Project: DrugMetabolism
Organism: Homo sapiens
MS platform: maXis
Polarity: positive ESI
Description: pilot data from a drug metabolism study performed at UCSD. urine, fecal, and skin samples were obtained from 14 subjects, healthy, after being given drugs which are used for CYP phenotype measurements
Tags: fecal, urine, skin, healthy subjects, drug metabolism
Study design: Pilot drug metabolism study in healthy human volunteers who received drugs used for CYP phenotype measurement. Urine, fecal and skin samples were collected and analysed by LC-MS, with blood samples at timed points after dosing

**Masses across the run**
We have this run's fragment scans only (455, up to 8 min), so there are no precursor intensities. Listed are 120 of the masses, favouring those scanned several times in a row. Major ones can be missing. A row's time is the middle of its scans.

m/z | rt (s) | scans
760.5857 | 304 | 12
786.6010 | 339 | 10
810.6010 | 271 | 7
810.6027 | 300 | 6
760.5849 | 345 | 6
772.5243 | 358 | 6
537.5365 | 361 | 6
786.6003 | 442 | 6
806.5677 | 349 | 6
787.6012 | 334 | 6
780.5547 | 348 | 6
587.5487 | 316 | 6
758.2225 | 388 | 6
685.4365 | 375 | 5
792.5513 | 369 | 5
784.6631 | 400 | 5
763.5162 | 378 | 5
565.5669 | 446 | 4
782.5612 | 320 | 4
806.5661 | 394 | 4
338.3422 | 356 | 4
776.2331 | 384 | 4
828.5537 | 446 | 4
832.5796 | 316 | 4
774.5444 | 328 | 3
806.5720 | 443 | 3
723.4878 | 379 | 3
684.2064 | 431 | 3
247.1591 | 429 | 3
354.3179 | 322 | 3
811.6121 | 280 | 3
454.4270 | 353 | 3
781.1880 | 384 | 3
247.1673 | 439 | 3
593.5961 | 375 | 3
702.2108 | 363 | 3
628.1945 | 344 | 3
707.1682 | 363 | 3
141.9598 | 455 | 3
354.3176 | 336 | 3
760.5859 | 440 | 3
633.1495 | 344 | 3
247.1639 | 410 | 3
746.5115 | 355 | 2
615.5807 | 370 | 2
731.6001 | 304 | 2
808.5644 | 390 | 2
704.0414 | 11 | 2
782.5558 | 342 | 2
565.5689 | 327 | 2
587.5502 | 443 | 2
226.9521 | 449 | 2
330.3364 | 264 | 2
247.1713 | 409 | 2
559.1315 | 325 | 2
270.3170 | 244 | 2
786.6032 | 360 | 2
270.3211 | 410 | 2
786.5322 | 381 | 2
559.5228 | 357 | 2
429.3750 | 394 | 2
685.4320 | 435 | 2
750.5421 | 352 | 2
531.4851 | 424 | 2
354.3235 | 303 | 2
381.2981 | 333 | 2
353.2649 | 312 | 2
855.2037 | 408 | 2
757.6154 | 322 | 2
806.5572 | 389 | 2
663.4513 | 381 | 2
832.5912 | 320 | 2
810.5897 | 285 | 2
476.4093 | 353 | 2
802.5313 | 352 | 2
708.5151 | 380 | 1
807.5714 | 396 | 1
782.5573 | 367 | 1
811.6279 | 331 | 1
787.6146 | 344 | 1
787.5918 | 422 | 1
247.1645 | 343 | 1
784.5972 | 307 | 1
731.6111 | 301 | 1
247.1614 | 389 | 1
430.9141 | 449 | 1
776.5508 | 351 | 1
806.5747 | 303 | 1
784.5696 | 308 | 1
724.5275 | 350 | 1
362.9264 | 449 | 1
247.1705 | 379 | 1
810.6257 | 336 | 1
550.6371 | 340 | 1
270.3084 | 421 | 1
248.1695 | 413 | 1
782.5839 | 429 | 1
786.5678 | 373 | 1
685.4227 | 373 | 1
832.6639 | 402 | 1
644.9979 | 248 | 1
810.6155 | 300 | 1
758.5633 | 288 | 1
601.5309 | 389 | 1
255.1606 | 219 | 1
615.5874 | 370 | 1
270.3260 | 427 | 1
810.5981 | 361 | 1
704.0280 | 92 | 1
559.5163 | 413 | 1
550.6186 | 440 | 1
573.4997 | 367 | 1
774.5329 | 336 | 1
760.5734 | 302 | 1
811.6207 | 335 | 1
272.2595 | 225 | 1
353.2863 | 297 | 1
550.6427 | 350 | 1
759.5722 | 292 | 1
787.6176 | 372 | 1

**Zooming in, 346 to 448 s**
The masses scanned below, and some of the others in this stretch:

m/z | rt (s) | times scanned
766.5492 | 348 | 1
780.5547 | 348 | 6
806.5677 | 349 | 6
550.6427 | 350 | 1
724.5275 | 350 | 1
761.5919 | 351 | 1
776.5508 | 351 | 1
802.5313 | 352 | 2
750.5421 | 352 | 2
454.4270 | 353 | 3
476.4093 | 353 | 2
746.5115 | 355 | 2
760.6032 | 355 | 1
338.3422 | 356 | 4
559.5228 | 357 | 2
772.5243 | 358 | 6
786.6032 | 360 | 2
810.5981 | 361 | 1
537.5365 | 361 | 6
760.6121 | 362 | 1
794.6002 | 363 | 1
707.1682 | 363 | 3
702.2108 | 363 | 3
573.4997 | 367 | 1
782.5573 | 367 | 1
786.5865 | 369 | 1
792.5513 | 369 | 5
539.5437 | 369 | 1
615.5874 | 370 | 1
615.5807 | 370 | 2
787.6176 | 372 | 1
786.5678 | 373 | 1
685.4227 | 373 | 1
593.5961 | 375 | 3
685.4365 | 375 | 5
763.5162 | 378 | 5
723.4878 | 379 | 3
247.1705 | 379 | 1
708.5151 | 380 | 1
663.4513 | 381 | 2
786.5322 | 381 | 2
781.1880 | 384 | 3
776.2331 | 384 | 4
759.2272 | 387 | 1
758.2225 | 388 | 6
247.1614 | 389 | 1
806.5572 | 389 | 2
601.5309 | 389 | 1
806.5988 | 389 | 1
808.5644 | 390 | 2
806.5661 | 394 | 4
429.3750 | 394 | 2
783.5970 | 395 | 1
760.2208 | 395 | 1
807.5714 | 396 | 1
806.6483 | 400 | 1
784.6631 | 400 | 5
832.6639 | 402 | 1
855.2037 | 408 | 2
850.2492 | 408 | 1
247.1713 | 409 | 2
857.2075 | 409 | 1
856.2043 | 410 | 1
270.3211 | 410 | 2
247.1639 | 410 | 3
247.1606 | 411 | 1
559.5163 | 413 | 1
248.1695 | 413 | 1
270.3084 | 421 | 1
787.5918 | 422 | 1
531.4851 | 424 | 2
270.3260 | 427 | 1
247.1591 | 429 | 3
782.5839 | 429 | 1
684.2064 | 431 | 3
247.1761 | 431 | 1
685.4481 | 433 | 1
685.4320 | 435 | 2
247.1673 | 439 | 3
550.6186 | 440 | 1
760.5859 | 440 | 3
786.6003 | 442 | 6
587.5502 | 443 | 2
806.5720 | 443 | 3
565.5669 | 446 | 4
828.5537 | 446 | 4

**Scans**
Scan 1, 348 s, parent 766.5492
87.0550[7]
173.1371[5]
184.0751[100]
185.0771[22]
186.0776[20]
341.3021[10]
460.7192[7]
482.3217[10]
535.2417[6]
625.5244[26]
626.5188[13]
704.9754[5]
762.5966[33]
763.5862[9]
Precursor loses C2H8NO4P to 625.5244. Low-mass fragments fit 87.0550 C3H7N2O+.

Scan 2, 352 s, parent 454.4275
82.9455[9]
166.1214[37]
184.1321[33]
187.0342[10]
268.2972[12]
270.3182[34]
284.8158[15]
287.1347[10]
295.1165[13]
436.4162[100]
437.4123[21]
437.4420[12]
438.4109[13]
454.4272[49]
Ion formula probably C28H56NO3+.
Fragment ions: 454.4272 precursor; 436.4162 C28H54NO2+; 268.2972 C18H38N+; 184.1321 C10H18NO2+; 166.1214 C10H16NO+

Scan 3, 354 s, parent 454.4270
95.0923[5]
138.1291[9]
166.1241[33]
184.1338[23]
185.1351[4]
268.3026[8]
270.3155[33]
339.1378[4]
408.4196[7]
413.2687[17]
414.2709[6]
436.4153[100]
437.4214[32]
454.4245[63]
The ion is C28H56NO3+. This scan alone may not settle the call.
Fragment ions: 454.4245 precursor; 436.4153 C28H54NO2+; 408.4196 C27H54NO+; 270.3155 C18H40N+; 184.1338 C10H18NO2+

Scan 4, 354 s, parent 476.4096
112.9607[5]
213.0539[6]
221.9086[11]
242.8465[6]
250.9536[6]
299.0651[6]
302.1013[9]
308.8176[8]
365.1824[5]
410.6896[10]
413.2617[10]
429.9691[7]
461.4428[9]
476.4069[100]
Ion formula probably C28H55NNaO3+. This ion alone may not settle the call.

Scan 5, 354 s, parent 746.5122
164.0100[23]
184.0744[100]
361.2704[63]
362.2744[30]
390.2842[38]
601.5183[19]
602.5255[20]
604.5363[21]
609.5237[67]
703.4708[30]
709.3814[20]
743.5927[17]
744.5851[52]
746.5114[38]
Ion formula probably C41H74NNaO7P+. This ion alone may not settle the call.
Fragment ions: 746.5114 precursor; 703.4708 C39H69NaO7P+; 609.5237 C39H70NaO3+; 604.5363 C40H71NNaO+

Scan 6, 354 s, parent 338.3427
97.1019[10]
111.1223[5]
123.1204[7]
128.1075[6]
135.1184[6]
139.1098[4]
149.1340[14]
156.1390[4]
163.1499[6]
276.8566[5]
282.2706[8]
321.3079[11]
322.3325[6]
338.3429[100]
Ion formula probably C22H44NO+.

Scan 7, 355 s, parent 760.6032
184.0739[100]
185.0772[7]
A weak lead: SM 36:3;O3, C41H79N2O7P, [M+NH4]+. This scan alone may not settle the call.

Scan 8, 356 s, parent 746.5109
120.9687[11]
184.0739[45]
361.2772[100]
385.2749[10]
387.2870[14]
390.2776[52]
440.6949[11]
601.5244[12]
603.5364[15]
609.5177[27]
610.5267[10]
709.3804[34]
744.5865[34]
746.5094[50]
Ion formula probably C43H73NO7P+.
Fragment ions: 746.5094 precursor; 603.5364 C39H71O4+; 387.2870 C25H39O3+; 120.9687 C2H2O4P+

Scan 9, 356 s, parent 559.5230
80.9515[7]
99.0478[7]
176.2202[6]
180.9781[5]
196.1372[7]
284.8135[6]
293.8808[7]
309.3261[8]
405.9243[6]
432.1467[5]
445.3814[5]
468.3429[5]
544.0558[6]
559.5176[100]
Ion formula probably C34H68N2NaO2+. This ion alone may not settle the call.

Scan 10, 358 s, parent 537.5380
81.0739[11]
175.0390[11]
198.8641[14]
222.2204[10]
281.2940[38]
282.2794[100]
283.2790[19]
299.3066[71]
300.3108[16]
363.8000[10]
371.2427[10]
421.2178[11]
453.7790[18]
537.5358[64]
[M+H]+ of C34H68N2O2; a weak lead is N-[2-(hexadecanoylamino)ethyl]hexadecanamide, CCCCCCCCCCCCCCCC(=O)NCCNC(=O)CCCCCCCCCCCCCCC or something close to it. Class: Fatty Acyls. This scan alone may not settle the call.
Fragment ions: 537.5358 precursor; 299.3066 C18H39N2O+; 282.2794 C18H36NO+; 281.2940 C18H37N2+; 222.2204 C15H28N+

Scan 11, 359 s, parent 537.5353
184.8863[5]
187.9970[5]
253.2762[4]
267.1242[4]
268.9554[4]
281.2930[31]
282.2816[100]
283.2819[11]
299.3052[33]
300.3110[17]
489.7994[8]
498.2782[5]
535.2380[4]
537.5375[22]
The ion is C34H69N2O2+. This scan alone may not settle the call.

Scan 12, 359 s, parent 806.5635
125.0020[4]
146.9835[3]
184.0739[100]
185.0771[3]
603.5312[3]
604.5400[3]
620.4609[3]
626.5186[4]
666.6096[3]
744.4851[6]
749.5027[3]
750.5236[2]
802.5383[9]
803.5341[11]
C46H81NO8P+; most likely C46H80NO8P as [M+H]+. No structure assigned. Class: Glycerophospholipids.
Fragment ions: 744.4851 C43H71NO7P+; 626.5186 C37H73NO4P+

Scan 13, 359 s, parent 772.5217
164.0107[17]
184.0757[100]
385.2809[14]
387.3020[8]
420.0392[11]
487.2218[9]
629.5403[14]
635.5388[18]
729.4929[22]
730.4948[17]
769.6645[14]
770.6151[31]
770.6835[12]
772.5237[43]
Ion formula probably C43H76NNaO7P+. Class: Glycerophospholipids. This ion alone may not settle the call.
Fragment ions: 772.5237 precursor; 635.5388 C41H72NaO3+; 487.2218 C25H37NaO6P+; 184.0757 C12H10NO+

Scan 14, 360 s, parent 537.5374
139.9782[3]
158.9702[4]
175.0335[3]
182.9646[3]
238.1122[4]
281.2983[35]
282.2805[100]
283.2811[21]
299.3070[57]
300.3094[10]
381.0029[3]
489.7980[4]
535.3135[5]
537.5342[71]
[M+H]+ of C34H68N2O2; a weak lead is N-[2-(hexadecanoylamino)ethyl]hexadecanamide, CCCCCCCCCCCCCCCC(=O)NCCNC(=O)CCCCCCCCCCCCCCC or something close to it. This scan alone may not settle the call.
Fragment ions: 537.5342 precursor; 299.3070 C18H39N2O+; 282.2805 C18H36NO+

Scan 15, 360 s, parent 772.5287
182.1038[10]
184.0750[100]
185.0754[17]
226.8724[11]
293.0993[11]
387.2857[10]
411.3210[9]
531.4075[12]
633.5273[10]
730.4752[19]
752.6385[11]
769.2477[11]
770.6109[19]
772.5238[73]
Ion formula probably C43H76NNaO7P+. Class: Glycerophospholipids. This ion alone may not settle the call.
Fragment ions: 772.5238 precursor; 730.4752 C40H70NNaO7P+; 184.0750 C12H10NO+

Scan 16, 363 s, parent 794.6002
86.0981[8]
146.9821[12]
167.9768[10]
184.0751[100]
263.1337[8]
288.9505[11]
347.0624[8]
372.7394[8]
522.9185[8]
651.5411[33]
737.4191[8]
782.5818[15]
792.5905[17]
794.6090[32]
A weak lead: PC O-38:5, C46H84NO7P, [M+H]+. This scan alone may not settle the call.
Fragment ions: 794.6090 precursor; 651.5411 C40H76O4P+; 184.0751 C12H10NO+; 146.9821 C4H4O4P+

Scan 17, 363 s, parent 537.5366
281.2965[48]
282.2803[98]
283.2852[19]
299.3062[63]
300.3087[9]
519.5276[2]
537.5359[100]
[M+H]+ of C34H68N2O2; a weak lead is N-[2-(hexadecanoylamino)ethyl]hexadecanamide, CCCCCCCCCCCCCCCC(=O)NCCNC(=O)CCCCCCCCCCCCCCC or something close to it. Class: Fatty Acyls.
Fragment ions: 537.5359 precursor; 299.3062 C18H39N2O+; 282.2803 C18H36NO+; 281.2965 C18H37N2+

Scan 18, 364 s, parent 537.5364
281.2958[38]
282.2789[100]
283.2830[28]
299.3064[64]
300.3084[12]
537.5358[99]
[M+H]+ of C34H68N2O2; a weak lead is N-[2-(hexadecanoylamino)ethyl]hexadecanamide, CCCCCCCCCCCCCCCC(=O)NCCNC(=O)CCCCCCCCCCCCCCC or something close to it. Class: Fatty Acyls.
Fragment ions: 537.5358 precursor; 299.3064 C18H39N2O+; 282.2789 C18H36NO+; 281.2958 C18H37N2+

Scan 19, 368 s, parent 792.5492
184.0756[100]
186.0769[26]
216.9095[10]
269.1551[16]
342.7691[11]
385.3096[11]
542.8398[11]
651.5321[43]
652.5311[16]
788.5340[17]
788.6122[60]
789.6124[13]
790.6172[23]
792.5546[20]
Ion formula probably C45H79NO8P+.
Fragment ions: 792.5546 precursor; 651.5321 C43H71O4+; 385.3096 C26H41O2+; 269.1551 C18H21O2+; 186.0769 C8H12NO4+; 184.0756 C12H10NO+

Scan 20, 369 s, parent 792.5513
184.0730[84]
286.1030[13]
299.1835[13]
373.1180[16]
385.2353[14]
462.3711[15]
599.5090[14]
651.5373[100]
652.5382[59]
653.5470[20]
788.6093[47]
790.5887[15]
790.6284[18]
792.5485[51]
Ion formula probably C45H79NO8P+. Class: Glycerophospholipids.
Fragment ions: 792.5485 precursor; 653.5470 C43H73O4+; 652.5382 C39H75NO4P+; 651.5373 C43H71O4+; 299.1835 C16H27O5+

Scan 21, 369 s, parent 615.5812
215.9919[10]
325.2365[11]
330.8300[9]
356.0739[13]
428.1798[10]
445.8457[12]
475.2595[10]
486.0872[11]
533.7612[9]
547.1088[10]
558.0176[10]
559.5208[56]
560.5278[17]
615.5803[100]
Ion formula probably C38H76N2NaO2+. This ion alone may not settle the call.

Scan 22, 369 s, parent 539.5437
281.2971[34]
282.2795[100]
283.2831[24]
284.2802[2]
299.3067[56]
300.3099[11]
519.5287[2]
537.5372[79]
[M+H]+ of C34H68N2O2; a weak lead is N-[2-(hexadecanoylamino)ethyl]hexadecanamide, CCCCCCCCCCCCCCCC(=O)NCCNC(=O)CCCCCCCCCCCCCCC or something close to it. What was isolated is the M+2 isotope of that ion.

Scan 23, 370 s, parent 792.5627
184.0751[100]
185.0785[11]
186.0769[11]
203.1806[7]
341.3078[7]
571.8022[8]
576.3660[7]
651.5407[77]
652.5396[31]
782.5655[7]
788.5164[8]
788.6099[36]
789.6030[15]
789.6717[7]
Precursor loses C2H8NO4P to 651.5407.

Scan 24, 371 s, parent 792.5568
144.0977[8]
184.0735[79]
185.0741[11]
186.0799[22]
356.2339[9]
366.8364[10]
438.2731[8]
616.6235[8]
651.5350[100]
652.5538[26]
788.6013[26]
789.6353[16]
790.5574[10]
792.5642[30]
Ion formula probably C45H79NO8P+. Class: Glycerophospholipids.
Fragment ions: 651.5350 C43H71O4+; 438.2731 C24H41NO4P+

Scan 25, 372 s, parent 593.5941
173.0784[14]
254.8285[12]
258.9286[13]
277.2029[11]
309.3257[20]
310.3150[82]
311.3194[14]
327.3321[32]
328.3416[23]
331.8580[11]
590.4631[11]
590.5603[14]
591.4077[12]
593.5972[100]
Ion formula probably C38H77N2O2+.

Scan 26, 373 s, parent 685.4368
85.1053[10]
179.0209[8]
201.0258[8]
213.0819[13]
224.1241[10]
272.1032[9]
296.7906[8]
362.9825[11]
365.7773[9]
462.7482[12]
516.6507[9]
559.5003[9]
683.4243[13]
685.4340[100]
Ion formula probably C42H63NaO4P+. This ion alone may not settle the call.

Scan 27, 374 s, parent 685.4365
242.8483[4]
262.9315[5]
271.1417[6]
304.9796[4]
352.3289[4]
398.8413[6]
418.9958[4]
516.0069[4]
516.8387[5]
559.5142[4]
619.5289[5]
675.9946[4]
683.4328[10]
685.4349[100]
Ion formula probably C42H63NaO4P+. This ion alone may not settle the call.

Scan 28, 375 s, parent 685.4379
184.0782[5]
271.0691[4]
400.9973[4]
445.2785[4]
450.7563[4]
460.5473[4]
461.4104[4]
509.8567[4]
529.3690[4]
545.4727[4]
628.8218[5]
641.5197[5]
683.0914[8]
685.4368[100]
The ion is C42H63NaO4P+. This ion alone may not settle the call.

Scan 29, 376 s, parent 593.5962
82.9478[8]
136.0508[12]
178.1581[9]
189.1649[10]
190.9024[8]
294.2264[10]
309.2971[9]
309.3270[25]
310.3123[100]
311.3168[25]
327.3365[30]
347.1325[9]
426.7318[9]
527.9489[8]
[M+H]+ of C38H76N2O2; a weak lead is CCCCCCCCCCCCCCCCCC(=O)NCCNC(=O)CCCCCCCCCCCCCCCCC or something close to it.
Fragment ions: 327.3365 C20H43N2O+; 310.3123 C20H40NO+; 309.3270 C20H41N2+; 189.1649 C14H21+; 178.1581 C12H20N+

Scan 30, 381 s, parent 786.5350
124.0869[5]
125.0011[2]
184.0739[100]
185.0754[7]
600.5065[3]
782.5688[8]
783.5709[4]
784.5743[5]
Ion formula probably C42H77NO10P+. Class: Glycerophospholipids.

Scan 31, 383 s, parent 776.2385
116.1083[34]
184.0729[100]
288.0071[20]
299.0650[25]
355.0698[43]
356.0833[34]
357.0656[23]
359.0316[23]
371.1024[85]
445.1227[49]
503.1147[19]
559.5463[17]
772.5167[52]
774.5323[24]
Likely siloxane background ion. This scan alone may not settle the call.

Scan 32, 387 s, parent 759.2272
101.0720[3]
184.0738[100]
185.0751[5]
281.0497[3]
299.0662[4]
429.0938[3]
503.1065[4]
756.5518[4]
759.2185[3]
Candidate ion formulas, none certain: C32H43N2O17S+ 0.12.

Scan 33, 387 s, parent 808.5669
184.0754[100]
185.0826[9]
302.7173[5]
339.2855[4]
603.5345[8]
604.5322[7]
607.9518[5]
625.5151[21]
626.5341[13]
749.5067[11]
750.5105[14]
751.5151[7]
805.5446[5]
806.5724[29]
A weak lead: PC 38:6, C46H80NO8P, [M+H]+. What was isolated is the M+2 isotope of that ion.

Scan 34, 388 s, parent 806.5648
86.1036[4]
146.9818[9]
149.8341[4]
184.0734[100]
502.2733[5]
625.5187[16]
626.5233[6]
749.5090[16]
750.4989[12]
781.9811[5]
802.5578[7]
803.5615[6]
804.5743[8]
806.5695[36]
C46H81NO8P+; most likely C46H80NO8P as [M+H]+. No structure assigned.
Fragment ions: 806.5695 precursor; 750.4989 C42H73NO8P+; 749.5090 C43H74O8P+; 146.9818 C4H4O4P+

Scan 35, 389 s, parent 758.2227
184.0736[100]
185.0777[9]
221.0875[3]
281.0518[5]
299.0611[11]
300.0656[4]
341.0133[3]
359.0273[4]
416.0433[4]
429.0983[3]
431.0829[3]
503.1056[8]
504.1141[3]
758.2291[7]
Likely siloxane background ion. This scan alone may not settle the call.

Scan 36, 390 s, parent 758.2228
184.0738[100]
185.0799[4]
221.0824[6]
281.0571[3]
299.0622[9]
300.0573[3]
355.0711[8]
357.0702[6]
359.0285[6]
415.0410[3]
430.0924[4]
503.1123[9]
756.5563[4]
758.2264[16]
Likely siloxane background ion. This scan alone may not settle the call.

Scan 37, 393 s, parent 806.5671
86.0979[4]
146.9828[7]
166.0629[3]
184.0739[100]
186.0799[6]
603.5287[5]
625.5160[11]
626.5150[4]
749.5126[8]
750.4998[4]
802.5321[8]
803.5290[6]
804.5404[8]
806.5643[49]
Probably PC 38:6, C46H80NO8P, as [M+H]+.
Fragment ions: 806.5643 precursor; 749.5126 C43H74O8P+; 146.9828 C4H4O4P+

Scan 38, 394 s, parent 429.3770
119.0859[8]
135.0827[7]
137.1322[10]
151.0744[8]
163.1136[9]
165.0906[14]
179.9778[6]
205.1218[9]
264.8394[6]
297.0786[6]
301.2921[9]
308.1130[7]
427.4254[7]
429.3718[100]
The ion is C29H49O2+. This scan alone may not settle the call.

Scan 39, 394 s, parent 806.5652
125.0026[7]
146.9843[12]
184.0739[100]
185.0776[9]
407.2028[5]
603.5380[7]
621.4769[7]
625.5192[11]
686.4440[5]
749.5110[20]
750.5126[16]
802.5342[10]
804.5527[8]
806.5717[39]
Probably PC 38:6, C46H80NO8P, as [M+H]+.
Fragment ions: 806.5717 precursor; 749.5110 C43H74O8P+; 621.4769 C34H70O7P+; 146.9843 C4H4O4P+

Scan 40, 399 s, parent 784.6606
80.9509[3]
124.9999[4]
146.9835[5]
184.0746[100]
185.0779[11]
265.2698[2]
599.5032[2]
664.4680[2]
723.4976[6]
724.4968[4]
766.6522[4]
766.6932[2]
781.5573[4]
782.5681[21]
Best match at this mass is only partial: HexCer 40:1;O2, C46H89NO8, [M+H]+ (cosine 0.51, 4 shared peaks).

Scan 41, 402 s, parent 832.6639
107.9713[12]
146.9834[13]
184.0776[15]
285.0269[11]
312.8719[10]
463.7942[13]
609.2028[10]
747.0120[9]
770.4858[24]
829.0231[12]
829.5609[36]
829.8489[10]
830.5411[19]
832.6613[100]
Ion formula probably C48H91NNaO8+. This ion alone may not settle the call. Some main peaks are unassigned, so the spectrum may be mixed.

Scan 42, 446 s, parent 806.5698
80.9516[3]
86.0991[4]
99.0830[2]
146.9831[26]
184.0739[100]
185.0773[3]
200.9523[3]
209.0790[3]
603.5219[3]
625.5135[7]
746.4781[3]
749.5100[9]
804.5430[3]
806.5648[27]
C46H81NO8P+; most likely C46H80NO8P as [M+H]+. No structure assigned. Class: Glycerophospholipids.
Fragment ions: 806.5648 precursor; 749.5100 C43H74O8P+; 146.9831 C4H4O4P+

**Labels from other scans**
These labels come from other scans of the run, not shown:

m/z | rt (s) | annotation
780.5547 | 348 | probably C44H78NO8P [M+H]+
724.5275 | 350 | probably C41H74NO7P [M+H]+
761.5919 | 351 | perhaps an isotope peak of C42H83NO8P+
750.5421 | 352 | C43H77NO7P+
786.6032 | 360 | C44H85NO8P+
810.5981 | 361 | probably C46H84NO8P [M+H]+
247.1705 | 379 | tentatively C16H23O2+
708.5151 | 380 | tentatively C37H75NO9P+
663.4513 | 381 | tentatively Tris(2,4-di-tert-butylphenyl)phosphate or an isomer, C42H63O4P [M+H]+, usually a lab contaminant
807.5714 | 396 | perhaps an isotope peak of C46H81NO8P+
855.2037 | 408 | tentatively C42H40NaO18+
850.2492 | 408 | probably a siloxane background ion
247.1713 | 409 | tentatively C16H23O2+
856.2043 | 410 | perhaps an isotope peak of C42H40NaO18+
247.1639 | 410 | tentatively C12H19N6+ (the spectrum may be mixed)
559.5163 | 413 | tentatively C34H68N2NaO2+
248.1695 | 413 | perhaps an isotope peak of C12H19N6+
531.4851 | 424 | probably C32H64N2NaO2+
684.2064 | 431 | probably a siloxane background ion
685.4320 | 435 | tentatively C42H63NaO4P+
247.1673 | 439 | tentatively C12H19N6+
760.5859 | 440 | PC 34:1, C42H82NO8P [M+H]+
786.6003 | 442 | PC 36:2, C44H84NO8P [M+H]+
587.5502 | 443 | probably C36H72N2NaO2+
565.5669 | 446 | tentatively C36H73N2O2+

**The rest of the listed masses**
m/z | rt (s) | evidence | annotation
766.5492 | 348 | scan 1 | unlabelled
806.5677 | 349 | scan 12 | probably C46H80NO8P [M+H]+
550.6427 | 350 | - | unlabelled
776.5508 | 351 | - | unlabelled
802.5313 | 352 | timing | probably [M+Na]+ of the molecule that gives 780.5547 (C44H78NO8P)
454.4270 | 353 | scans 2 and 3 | tentatively C28H56NO3+
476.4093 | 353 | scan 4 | tentatively C28H55NNaO3+
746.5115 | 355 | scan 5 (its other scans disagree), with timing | probably [M+Na]+ of the molecule that gives 724.5275 (C41H74NO7P)
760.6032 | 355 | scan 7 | tentatively SM 36:3;O3, C41H79N2O7P [M+NH4]+
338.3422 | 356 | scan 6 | tentatively C22H44NO+
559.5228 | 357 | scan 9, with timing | probably [M+Na]+ of the molecule that gives 537.5365 (tentatively N-[2-(hexadecanoylamino)ethyl]hexadecanamide or an isomer), usually a lab contaminant
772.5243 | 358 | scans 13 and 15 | tentatively C43H76NNaO7P+
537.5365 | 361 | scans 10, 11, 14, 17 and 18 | tentatively N-[2-(hexadecanoylamino)ethyl]hexadecanamide or an isomer, C34H68N2O2 [M+H]+, usually a lab contaminant
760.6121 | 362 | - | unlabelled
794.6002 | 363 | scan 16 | tentatively PC O-38:5, C46H84NO7P [M+H]+
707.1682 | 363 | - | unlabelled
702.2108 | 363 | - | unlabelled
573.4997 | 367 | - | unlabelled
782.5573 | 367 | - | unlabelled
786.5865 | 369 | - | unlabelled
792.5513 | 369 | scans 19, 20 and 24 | tentatively C45H79NO8P+
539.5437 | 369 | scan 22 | perhaps an isotope peak of C34H69N2O2+
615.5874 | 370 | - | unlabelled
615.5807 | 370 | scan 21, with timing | probably [M+Na]+ of the molecule that gives 593.5961 (C38H76N2O2), usually a lab contaminant
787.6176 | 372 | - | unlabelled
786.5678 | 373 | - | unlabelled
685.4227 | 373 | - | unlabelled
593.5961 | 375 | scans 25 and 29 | tentatively CCCCCCCCCCCCCCCCCC(=O)NCCNC(=O)CCCCCCCCCCCCCCCCC or an isomer, C38H76N2O2 [M+H]+, usually a lab contaminant
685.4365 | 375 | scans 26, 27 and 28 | tentatively C42H63NaO4P+
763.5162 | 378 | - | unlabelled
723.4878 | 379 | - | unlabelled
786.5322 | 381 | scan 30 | tentatively C42H77NO10P+
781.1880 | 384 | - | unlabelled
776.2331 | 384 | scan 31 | probably a siloxane background ion
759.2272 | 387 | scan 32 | unlabelled
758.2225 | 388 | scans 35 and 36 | probably a siloxane background ion
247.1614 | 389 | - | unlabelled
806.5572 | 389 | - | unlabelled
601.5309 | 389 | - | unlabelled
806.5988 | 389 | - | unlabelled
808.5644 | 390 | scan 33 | perhaps an isotope peak of C46H81NO8P+
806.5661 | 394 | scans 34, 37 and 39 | likely PC 38:6, C46H80NO8P [M+H]+
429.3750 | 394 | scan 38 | probably C29H49O2+
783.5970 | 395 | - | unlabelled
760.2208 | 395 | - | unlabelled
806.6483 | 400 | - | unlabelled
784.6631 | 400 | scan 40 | unlabelled
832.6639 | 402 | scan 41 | tentatively C48H91NNaO8+ (the spectrum may be mixed)
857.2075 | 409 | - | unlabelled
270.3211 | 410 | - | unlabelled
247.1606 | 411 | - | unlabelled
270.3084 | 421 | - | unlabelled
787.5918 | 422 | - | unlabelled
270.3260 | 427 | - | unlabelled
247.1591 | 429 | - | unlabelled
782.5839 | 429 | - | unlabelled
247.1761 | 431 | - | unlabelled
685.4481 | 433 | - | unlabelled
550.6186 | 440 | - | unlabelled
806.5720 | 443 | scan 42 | probably C46H80NO8P [M+H]+
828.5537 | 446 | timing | probably [M+Na]+ of the molecule that gives 806.5720 (C46H80NO8P)

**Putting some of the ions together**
- At 348 s, 2 masses probably come from one molecule, C44H78NO8P: 780.5547 [M+H]+ and 802.5313 [M+Na]+.
- At 350 s, 2 masses probably come from one molecule, C41H74NO7P: 724.5275 [M+H]+ and 746.5115 [M+Na]+.
- At 361 s, 2 masses probably come from one molecule, tentatively N-[2-(hexadecanoylamino)ethyl]hexadecanamide or an isomer (C34H68N2O2), usually a lab contaminant: 537.5365 [M+H]+ and 559.5228 [M+Na]+.
- At 375 s, 2 masses probably come from one molecule, tentatively CCCCCCCCCCCCCCCCCC(=O)NCCNC(=O)CCCCCCCCCCCCCCCCC or an isomer (C38H76N2O2), usually a lab contaminant: 593.5961 [M+H]+ and 615.5807 [M+Na]+.
- At 443 s, 2 masses probably come from one molecule, C46H80NO8P: 806.5720 [M+H]+ and 828.5537 [M+Na]+.